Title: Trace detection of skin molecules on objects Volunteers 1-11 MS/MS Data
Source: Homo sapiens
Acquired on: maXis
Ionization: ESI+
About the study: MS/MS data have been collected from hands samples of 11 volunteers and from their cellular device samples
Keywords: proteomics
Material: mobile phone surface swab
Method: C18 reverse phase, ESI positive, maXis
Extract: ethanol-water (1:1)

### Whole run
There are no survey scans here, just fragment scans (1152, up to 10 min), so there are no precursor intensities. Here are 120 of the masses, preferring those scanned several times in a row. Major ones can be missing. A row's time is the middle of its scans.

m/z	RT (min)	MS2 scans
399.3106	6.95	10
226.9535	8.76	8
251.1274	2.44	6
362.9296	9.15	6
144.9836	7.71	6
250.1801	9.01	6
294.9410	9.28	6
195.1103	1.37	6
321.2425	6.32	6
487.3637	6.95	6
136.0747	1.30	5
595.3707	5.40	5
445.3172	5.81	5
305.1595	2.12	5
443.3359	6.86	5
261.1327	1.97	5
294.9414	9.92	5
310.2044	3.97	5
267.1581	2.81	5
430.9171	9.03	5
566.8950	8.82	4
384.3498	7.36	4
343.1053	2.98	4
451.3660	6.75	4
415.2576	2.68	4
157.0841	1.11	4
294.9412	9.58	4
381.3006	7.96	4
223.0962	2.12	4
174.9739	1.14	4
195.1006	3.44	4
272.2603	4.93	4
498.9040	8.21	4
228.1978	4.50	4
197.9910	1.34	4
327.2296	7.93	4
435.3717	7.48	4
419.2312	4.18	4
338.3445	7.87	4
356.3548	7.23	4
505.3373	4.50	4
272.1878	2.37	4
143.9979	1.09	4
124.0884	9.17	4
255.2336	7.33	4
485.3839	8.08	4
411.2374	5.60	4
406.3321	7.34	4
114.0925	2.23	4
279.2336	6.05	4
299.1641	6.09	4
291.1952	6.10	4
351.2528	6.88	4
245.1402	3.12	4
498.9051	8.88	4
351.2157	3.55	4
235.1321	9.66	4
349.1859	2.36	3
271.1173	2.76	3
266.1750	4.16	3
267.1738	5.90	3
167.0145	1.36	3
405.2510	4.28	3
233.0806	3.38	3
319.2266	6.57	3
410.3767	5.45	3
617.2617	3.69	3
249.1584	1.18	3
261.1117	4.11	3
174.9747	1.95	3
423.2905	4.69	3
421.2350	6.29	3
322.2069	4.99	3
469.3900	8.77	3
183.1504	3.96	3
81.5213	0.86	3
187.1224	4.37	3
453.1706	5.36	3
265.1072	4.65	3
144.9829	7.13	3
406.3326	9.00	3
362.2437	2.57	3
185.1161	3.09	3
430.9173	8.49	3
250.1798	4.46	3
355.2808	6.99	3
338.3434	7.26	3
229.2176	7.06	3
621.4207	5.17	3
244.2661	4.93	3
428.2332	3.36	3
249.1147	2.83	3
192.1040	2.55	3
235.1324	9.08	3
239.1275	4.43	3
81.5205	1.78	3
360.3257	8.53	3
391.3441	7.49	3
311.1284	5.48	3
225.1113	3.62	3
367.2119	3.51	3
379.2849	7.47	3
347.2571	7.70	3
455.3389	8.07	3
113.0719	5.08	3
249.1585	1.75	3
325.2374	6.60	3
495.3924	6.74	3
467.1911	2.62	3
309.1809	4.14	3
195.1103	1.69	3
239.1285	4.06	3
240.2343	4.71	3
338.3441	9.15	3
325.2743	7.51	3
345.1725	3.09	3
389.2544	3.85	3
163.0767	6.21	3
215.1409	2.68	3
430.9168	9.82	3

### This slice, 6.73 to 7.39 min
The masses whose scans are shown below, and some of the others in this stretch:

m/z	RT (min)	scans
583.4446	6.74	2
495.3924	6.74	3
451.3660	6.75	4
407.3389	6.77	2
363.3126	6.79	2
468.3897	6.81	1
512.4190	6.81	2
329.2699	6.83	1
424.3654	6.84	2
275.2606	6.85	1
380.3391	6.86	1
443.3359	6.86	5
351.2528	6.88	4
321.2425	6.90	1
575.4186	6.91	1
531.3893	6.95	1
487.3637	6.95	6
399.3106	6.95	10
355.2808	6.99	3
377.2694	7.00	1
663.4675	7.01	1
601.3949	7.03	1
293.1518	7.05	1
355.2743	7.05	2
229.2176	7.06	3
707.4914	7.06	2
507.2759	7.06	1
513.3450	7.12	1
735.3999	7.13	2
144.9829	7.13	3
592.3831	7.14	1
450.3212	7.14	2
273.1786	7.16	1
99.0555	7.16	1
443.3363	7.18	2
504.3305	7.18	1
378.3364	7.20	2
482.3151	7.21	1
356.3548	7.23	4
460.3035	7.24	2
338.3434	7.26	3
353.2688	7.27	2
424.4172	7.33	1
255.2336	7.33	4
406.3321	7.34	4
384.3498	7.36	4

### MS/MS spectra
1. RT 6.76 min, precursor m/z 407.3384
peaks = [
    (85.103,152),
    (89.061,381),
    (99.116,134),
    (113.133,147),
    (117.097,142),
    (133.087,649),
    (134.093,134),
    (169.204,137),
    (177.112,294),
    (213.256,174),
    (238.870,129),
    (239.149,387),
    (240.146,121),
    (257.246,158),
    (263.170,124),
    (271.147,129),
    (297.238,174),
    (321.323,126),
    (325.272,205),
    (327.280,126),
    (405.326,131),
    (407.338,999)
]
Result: Tentatively Laureth-5, CCCCCCCCCCCCOCCOCCOCCOCCOCCO or a related isomer (C22H46O6, [M+H]+).

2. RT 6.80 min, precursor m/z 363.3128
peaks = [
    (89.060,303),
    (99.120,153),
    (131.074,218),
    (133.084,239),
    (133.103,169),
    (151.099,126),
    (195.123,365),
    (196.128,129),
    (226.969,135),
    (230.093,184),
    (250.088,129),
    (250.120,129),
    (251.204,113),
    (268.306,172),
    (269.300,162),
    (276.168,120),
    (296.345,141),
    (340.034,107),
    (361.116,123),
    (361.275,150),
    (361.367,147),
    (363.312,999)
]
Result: Tentatively 3,6,9,12-Tetraoxatetracosan-1-ol, CCCCCCCCCCCCOCCOCCOCCOCCO or a related isomer (C20H42O5, [M+H]+). Some main peaks are unassigned, so the spectrum may be mixed.

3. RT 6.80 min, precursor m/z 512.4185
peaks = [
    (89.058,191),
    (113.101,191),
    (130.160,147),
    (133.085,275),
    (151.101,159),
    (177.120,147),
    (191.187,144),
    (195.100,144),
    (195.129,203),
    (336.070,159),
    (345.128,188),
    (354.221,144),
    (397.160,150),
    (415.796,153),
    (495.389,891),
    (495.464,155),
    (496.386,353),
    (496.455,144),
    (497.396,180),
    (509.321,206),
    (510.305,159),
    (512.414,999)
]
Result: Ion formula probably C26H58NO8+. Another ion of the same compound would help confirm this. Some main peaks are unassigned, so the spectrum may be mixed.

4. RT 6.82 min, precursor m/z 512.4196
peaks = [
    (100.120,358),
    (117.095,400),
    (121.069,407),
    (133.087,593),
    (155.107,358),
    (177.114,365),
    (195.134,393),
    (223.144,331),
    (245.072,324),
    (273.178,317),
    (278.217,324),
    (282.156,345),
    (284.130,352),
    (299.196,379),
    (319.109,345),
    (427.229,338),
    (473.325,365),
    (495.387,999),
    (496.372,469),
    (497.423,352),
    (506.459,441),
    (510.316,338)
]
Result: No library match. No confident formula. Precursor loses NH3 to 495.387. By mass alone: 155.107 C9H15O2+.

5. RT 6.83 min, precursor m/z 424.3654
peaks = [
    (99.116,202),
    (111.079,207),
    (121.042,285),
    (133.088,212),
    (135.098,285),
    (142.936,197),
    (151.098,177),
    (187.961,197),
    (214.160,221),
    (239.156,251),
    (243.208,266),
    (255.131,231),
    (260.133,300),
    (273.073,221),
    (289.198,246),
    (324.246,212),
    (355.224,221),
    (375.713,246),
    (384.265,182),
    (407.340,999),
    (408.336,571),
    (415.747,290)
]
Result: Appears at about the same time as scan 1, and the two masses fit one molecule, C22H46O6, as [M+H]+ there and [M+NH4]+ here. That would make the ion C22H50NO6+.

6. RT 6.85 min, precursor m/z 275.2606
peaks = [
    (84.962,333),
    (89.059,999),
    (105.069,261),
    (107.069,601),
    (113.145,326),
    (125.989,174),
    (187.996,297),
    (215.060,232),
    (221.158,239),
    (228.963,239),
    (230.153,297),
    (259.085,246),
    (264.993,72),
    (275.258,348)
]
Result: Ion formula probably C16H35O3+. A better scan would help confirm this.

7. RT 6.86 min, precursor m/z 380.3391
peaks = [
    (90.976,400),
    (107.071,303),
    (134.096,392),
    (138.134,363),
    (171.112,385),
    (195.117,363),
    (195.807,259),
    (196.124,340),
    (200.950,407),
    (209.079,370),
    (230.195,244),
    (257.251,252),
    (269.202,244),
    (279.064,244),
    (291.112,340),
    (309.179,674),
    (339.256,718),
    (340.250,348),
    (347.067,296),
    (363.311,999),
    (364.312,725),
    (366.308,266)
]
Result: Comes out with scan 2, and together they fit one molecule, C20H42O5, as [M+H]+ there and [M+NH4]+ here. Without that clue: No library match. No confident formula. Precursor loses NH3 to 363.311. By mass alone: 134.096 C9H12N+, 107.071 C4H11O3+.

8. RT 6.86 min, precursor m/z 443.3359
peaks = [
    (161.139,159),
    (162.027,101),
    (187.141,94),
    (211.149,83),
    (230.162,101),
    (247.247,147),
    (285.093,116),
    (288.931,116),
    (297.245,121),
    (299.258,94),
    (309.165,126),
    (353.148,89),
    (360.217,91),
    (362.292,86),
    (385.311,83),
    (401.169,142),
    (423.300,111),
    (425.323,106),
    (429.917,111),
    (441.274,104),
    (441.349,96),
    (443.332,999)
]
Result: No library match. No confident formula. Precursor loses H2O to 425.323. By mass alone: 161.139 C6H17N4O+.

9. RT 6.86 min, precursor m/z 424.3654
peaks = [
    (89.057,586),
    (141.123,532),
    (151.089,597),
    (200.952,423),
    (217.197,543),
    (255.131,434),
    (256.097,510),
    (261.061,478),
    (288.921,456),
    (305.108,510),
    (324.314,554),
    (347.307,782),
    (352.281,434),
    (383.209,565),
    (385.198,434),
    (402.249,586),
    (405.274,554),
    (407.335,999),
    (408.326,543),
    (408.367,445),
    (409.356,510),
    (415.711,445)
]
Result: Elutes with scan 1, and the two masses fit one molecule, C22H46O6, as [M+H]+ there and [M+NH4]+ here. So this ion is probably C22H50NO6+.

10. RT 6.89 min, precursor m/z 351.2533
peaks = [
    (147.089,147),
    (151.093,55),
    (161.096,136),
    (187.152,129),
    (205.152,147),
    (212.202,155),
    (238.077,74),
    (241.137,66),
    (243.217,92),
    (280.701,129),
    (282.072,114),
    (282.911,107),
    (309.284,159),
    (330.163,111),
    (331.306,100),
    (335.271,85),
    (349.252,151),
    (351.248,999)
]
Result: Ion formula C19H36NaO4+; adduct and structure open. Another ion of the same compound would help confirm this.

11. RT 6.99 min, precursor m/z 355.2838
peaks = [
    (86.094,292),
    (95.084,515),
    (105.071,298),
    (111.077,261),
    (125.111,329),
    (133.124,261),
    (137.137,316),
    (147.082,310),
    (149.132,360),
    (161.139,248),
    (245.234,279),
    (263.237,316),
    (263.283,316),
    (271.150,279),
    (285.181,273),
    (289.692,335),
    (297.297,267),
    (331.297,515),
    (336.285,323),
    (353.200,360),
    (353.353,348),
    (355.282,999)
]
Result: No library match. No confident formula. By mass alone: 149.132 C11H17+.

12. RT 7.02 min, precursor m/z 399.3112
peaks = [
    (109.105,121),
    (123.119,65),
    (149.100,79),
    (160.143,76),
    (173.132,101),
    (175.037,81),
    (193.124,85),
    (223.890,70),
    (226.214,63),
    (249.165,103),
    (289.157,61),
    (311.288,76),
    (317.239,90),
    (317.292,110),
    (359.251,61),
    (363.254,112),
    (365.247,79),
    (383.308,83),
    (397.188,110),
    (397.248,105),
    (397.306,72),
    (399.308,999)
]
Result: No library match. No confident formula. By mass alone: 173.132 C13H17+, 160.143 C7H18N3O+.

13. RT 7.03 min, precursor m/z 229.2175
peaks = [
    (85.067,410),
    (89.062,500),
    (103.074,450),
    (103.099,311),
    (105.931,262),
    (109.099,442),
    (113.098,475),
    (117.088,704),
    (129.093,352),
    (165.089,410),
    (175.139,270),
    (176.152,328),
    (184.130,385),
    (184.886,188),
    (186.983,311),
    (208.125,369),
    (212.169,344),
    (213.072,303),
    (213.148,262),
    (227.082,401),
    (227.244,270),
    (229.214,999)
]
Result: Ion formula probably C14H29O2+. Some main peaks are unassigned, so the spectrum may be mixed.

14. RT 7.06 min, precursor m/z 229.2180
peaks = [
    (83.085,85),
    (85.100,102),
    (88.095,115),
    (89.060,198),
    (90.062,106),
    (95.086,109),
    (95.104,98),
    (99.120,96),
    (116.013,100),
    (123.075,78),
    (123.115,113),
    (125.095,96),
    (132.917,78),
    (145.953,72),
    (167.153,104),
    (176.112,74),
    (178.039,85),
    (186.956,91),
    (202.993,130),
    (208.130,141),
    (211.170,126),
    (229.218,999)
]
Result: Ion C14H29O2+, likely [M+H]+ of C14H28O2; structure open.

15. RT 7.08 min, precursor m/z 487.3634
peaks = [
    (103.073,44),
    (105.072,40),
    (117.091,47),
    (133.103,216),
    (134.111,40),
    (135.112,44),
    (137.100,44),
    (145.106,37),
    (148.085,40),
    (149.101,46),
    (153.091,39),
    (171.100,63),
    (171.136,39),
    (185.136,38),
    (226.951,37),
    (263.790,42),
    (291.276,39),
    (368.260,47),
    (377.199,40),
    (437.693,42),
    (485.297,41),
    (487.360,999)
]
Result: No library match. No confident formula. By mass alone: 135.112 C5H15N2O2+.

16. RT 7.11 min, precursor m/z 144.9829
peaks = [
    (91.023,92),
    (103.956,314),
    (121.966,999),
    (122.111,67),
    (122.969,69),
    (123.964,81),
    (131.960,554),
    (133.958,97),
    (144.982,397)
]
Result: Likely inorganic or metal-containing ion. Confidence 0.80.

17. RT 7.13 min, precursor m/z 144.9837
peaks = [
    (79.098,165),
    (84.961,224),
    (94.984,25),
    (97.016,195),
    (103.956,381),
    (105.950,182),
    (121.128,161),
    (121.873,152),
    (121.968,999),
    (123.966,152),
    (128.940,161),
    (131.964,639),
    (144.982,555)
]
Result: Likely inorganic or metal-containing ion. Confidence 0.80.

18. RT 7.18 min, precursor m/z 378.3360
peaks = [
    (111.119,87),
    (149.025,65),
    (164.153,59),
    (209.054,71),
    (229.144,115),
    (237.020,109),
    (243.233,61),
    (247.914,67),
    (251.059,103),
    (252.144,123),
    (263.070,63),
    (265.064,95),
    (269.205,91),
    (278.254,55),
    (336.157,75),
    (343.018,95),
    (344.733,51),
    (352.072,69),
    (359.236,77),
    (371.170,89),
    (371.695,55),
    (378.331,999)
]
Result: Ion formula C22H45NNaO2+; adduct and structure open. Another ion of the same compound would help confirm this.

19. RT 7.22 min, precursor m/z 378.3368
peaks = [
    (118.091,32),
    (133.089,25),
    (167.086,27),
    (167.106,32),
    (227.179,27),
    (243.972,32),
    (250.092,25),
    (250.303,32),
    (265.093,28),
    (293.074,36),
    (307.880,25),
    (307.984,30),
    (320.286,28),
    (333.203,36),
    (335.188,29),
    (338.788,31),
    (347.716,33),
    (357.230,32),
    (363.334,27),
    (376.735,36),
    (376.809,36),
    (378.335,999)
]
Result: Ion formula C22H45NNaO2+; adduct and structure open. Another ion of the same compound would help confirm this.

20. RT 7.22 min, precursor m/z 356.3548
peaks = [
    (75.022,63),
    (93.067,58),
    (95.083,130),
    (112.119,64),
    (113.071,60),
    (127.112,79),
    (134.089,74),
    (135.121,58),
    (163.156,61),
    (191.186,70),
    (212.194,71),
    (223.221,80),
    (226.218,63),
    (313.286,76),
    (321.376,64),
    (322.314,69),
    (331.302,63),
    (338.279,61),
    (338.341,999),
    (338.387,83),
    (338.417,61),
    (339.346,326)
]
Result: Ion C22H46NO2+, likely [M+H]+ of C22H45NO2; structure open. Confidence 0.72.
Fragment ions:
- 127.112: C8H15O+
- 338.341: C22H44NO+

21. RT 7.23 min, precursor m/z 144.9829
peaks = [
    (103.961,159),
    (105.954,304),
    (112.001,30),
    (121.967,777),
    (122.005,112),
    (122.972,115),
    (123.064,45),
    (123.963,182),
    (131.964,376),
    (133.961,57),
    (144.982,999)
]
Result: Likely inorganic or metal-containing ion. Confidence 0.80.

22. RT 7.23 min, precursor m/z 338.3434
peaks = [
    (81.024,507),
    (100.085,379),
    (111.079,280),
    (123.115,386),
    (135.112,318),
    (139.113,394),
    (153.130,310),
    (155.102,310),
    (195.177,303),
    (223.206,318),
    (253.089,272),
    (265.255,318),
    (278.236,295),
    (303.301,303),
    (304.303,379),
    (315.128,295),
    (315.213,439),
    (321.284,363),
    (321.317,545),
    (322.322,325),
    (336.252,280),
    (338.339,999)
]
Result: Ion formula probably C22H44NO+. Some main peaks are unassigned, so the spectrum may be mixed.

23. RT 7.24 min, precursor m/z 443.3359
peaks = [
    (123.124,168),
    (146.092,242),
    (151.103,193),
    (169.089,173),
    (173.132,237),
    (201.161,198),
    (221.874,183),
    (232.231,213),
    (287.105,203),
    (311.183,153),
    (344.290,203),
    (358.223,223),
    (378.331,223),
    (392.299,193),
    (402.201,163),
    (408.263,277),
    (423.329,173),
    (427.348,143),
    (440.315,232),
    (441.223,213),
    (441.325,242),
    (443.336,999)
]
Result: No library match. No confident formula. By mass alone: 173.132 C13H17+.

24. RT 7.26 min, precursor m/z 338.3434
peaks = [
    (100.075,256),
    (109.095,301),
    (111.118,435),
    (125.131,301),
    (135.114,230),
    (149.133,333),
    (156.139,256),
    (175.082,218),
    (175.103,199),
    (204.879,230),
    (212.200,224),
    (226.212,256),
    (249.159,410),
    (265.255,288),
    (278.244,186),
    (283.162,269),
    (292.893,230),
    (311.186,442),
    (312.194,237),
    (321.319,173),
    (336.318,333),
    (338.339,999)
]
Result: Ion formula probably C22H44NO+. A better scan would help confirm this. Some main peaks are unassigned, so the spectrum may be mixed.

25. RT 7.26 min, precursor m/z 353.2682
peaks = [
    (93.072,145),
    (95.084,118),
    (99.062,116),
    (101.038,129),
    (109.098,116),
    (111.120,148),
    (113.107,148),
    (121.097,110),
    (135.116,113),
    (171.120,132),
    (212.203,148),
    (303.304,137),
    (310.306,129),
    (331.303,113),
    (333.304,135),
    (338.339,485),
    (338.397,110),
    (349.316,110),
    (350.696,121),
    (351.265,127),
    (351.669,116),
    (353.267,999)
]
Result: Ion formula probably C19H38NaO4+. Another ion of the same compound would help confirm this. Some main peaks are unassigned, so the spectrum may be mixed.

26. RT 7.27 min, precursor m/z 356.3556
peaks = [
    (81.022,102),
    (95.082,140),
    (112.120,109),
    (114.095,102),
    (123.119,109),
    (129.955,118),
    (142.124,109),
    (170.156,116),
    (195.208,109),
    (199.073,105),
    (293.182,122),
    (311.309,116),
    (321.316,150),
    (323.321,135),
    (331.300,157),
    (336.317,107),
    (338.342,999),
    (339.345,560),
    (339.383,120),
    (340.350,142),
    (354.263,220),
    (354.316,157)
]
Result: Ion formula C22H46NO2+; adduct and structure open. Some main peaks are unassigned, so the spectrum may be mixed.

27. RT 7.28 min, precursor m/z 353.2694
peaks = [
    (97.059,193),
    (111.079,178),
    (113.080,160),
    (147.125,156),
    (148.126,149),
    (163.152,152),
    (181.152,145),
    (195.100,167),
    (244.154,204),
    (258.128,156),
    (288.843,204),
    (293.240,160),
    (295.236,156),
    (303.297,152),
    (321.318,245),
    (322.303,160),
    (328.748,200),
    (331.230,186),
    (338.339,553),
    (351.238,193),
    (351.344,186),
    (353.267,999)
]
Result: Ion formula probably C19H38NaO4+. Another ion of the same compound would help confirm this. Some main peaks are unassigned, so the spectrum may be mixed.

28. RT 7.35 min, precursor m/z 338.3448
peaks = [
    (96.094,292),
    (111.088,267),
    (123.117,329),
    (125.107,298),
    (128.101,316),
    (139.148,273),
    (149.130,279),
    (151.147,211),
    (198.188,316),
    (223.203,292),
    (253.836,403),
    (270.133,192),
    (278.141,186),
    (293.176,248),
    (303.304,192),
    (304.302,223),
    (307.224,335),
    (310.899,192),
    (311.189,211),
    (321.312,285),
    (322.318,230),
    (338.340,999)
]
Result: Ion formula probably C22H44NO+. Some main peaks are unassigned, so the spectrum may be mixed.

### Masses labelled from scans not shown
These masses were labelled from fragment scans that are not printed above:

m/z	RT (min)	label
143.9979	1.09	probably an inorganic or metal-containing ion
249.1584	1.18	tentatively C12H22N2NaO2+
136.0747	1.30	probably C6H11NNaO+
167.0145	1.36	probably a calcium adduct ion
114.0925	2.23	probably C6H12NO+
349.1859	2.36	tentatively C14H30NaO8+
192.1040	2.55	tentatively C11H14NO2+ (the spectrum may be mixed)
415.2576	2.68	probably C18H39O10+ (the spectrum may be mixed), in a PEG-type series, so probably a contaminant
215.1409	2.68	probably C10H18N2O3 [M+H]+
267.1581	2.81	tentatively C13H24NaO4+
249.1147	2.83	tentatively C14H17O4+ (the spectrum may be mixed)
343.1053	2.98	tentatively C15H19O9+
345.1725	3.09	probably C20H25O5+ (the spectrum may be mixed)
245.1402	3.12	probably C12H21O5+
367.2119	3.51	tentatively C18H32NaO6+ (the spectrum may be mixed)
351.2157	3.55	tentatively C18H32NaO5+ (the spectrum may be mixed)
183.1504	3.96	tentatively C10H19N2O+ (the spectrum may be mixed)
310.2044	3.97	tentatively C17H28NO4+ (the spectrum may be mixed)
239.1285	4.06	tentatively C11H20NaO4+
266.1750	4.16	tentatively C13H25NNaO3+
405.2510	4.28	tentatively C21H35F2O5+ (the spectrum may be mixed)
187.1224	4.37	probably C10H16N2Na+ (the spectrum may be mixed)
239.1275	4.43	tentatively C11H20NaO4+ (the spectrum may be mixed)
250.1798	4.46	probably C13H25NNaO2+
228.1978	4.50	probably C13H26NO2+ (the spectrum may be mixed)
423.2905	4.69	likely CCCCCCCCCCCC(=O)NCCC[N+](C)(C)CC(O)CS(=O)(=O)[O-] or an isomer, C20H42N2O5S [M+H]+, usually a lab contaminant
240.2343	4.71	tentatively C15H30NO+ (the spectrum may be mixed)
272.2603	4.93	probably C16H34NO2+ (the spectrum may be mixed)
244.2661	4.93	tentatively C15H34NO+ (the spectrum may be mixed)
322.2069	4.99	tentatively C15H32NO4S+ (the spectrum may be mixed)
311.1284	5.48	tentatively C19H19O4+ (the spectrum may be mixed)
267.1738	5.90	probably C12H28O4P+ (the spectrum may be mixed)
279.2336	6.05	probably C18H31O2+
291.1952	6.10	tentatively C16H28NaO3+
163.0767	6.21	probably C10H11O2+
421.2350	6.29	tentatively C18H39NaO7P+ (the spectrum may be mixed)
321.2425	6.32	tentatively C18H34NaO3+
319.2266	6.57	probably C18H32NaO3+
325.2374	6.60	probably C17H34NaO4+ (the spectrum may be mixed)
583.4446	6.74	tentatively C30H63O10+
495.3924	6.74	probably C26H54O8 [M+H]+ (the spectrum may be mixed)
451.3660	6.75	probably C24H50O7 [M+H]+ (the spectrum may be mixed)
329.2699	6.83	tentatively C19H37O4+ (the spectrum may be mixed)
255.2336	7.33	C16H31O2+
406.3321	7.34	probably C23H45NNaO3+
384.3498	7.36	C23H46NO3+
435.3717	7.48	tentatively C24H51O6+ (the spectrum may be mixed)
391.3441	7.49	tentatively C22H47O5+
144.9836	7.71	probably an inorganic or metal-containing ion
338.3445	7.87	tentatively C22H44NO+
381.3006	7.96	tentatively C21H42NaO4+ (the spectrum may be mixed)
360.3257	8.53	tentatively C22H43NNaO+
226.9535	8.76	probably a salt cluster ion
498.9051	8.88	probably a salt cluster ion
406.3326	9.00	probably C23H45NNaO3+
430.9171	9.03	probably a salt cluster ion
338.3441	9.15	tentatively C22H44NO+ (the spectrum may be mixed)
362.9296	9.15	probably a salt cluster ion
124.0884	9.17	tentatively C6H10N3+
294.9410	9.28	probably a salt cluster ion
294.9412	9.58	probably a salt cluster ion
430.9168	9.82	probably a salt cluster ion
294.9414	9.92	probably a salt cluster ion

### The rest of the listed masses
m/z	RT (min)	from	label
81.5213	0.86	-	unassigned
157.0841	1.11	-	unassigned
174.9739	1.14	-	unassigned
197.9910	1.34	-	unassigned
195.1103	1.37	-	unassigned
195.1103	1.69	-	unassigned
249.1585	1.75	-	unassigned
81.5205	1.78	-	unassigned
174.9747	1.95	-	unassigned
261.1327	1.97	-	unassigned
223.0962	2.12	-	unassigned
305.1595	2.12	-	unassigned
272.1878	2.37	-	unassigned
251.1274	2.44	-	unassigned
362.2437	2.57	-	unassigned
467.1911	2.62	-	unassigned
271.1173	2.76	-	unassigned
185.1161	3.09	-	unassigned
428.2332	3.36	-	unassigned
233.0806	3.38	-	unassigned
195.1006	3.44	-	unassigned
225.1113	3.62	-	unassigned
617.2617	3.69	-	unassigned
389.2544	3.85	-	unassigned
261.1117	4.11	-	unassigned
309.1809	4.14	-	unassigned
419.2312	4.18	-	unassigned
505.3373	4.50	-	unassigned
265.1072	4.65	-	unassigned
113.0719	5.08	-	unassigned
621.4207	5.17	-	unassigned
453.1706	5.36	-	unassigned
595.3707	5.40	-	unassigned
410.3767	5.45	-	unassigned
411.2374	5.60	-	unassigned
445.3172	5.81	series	probably a PEG-type polymer or detergent, one of a series with steps of C2H4O
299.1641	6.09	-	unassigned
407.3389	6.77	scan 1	tentatively Laureth-5 or an isomer, C22H46O6 [M+H]+, usually a lab contaminant
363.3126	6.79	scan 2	tentatively 3,6,9,12-Tetraoxatetracosan-1-ol or an isomer, C20H42O5 [M+H]+ (the spectrum may be mixed), usually a lab contaminant
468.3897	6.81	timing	probably [M+NH4]+ of the molecule that gives 451.3660 (C24H50O7)
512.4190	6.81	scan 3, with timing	probably [M+NH4]+ of the molecule that gives 495.3924 (C26H54O8)
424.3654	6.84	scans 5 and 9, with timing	probably [M+NH4]+ of the molecule that gives 407.3389 (tentatively Laureth-5 or an isomer), usually a lab contaminant
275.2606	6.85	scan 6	tentatively C16H35O3+
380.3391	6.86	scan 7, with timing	probably [M+NH4]+ of the molecule that gives 363.3126 (tentatively 3,6,9,12-Tetraoxatetracosan-1-ol or an isomer), usually a lab contaminant
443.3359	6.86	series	probably a PEG-type polymer or detergent, one of a series with steps of C2H4O
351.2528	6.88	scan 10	probably C19H36NaO4+
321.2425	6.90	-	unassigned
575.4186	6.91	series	probably a PEG-type polymer or detergent, one of a series with steps of C2H4O
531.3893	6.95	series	probably a PEG-type polymer or detergent, one of a series with steps of C2H4O
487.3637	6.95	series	probably a PEG-type polymer or detergent, one of a series with steps of C2H4O
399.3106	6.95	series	probably a PEG-type polymer or detergent, one of a series with steps of C2H4O
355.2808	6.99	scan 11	unassigned
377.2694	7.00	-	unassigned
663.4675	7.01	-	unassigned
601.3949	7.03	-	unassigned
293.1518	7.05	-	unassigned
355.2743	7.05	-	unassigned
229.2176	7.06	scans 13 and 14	probably C14H28O2 [M+H]+
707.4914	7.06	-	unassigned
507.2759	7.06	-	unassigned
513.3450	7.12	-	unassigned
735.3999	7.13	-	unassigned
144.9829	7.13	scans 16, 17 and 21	probably an inorganic or metal-containing ion
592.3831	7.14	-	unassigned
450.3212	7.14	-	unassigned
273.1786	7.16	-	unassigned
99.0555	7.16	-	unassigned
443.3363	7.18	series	probably a PEG-type polymer or detergent, one of a series with steps of C2H4O
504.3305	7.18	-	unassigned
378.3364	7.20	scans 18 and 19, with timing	probably [M+Na]+ of the molecule that gives 356.3548 (C22H45NO2)
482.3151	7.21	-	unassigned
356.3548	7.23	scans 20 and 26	probably C22H45NO2 [M+H]+
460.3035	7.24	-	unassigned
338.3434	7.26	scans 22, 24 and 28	tentatively C22H44NO+ (the spectrum may be mixed)
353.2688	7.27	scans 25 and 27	tentatively C19H38NaO4+ (the spectrum may be mixed)
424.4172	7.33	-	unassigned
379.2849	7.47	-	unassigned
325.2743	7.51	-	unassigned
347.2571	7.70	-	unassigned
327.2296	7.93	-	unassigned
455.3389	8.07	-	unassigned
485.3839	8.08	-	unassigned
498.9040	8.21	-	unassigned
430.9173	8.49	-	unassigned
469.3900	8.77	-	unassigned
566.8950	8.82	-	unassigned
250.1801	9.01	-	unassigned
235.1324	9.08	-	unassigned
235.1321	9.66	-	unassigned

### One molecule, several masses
- At 6.74 min, 2 masses probably come from one molecule, C26H54O8: 495.3924 [M+H]+ and 512.4190 [M+NH4]+.
- At 6.75 min, 2 masses probably come from one molecule, C24H50O7: 451.3660 [M+H]+ and 468.3897 [M+NH4]+.
- At 6.77 min, 2 masses probably come from one molecule, tentatively Laureth-5 or an isomer (C22H46O6), usually a lab contaminant: 407.3389 [M+H]+ and 424.3654 [M+NH4]+.
- At 6.79 min, 2 masses probably come from one molecule, tentatively 3,6,9,12-Tetraoxatetracosan-1-ol or an isomer (C20H42O5), usually a lab contaminant: 363.3126 [M+H]+ and 380.3391 [M+NH4]+.
- At 7.23 min, 2 masses probably come from one molecule, C22H45NO2: 356.3548 [M+H]+ and 378.3364 [M+Na]+.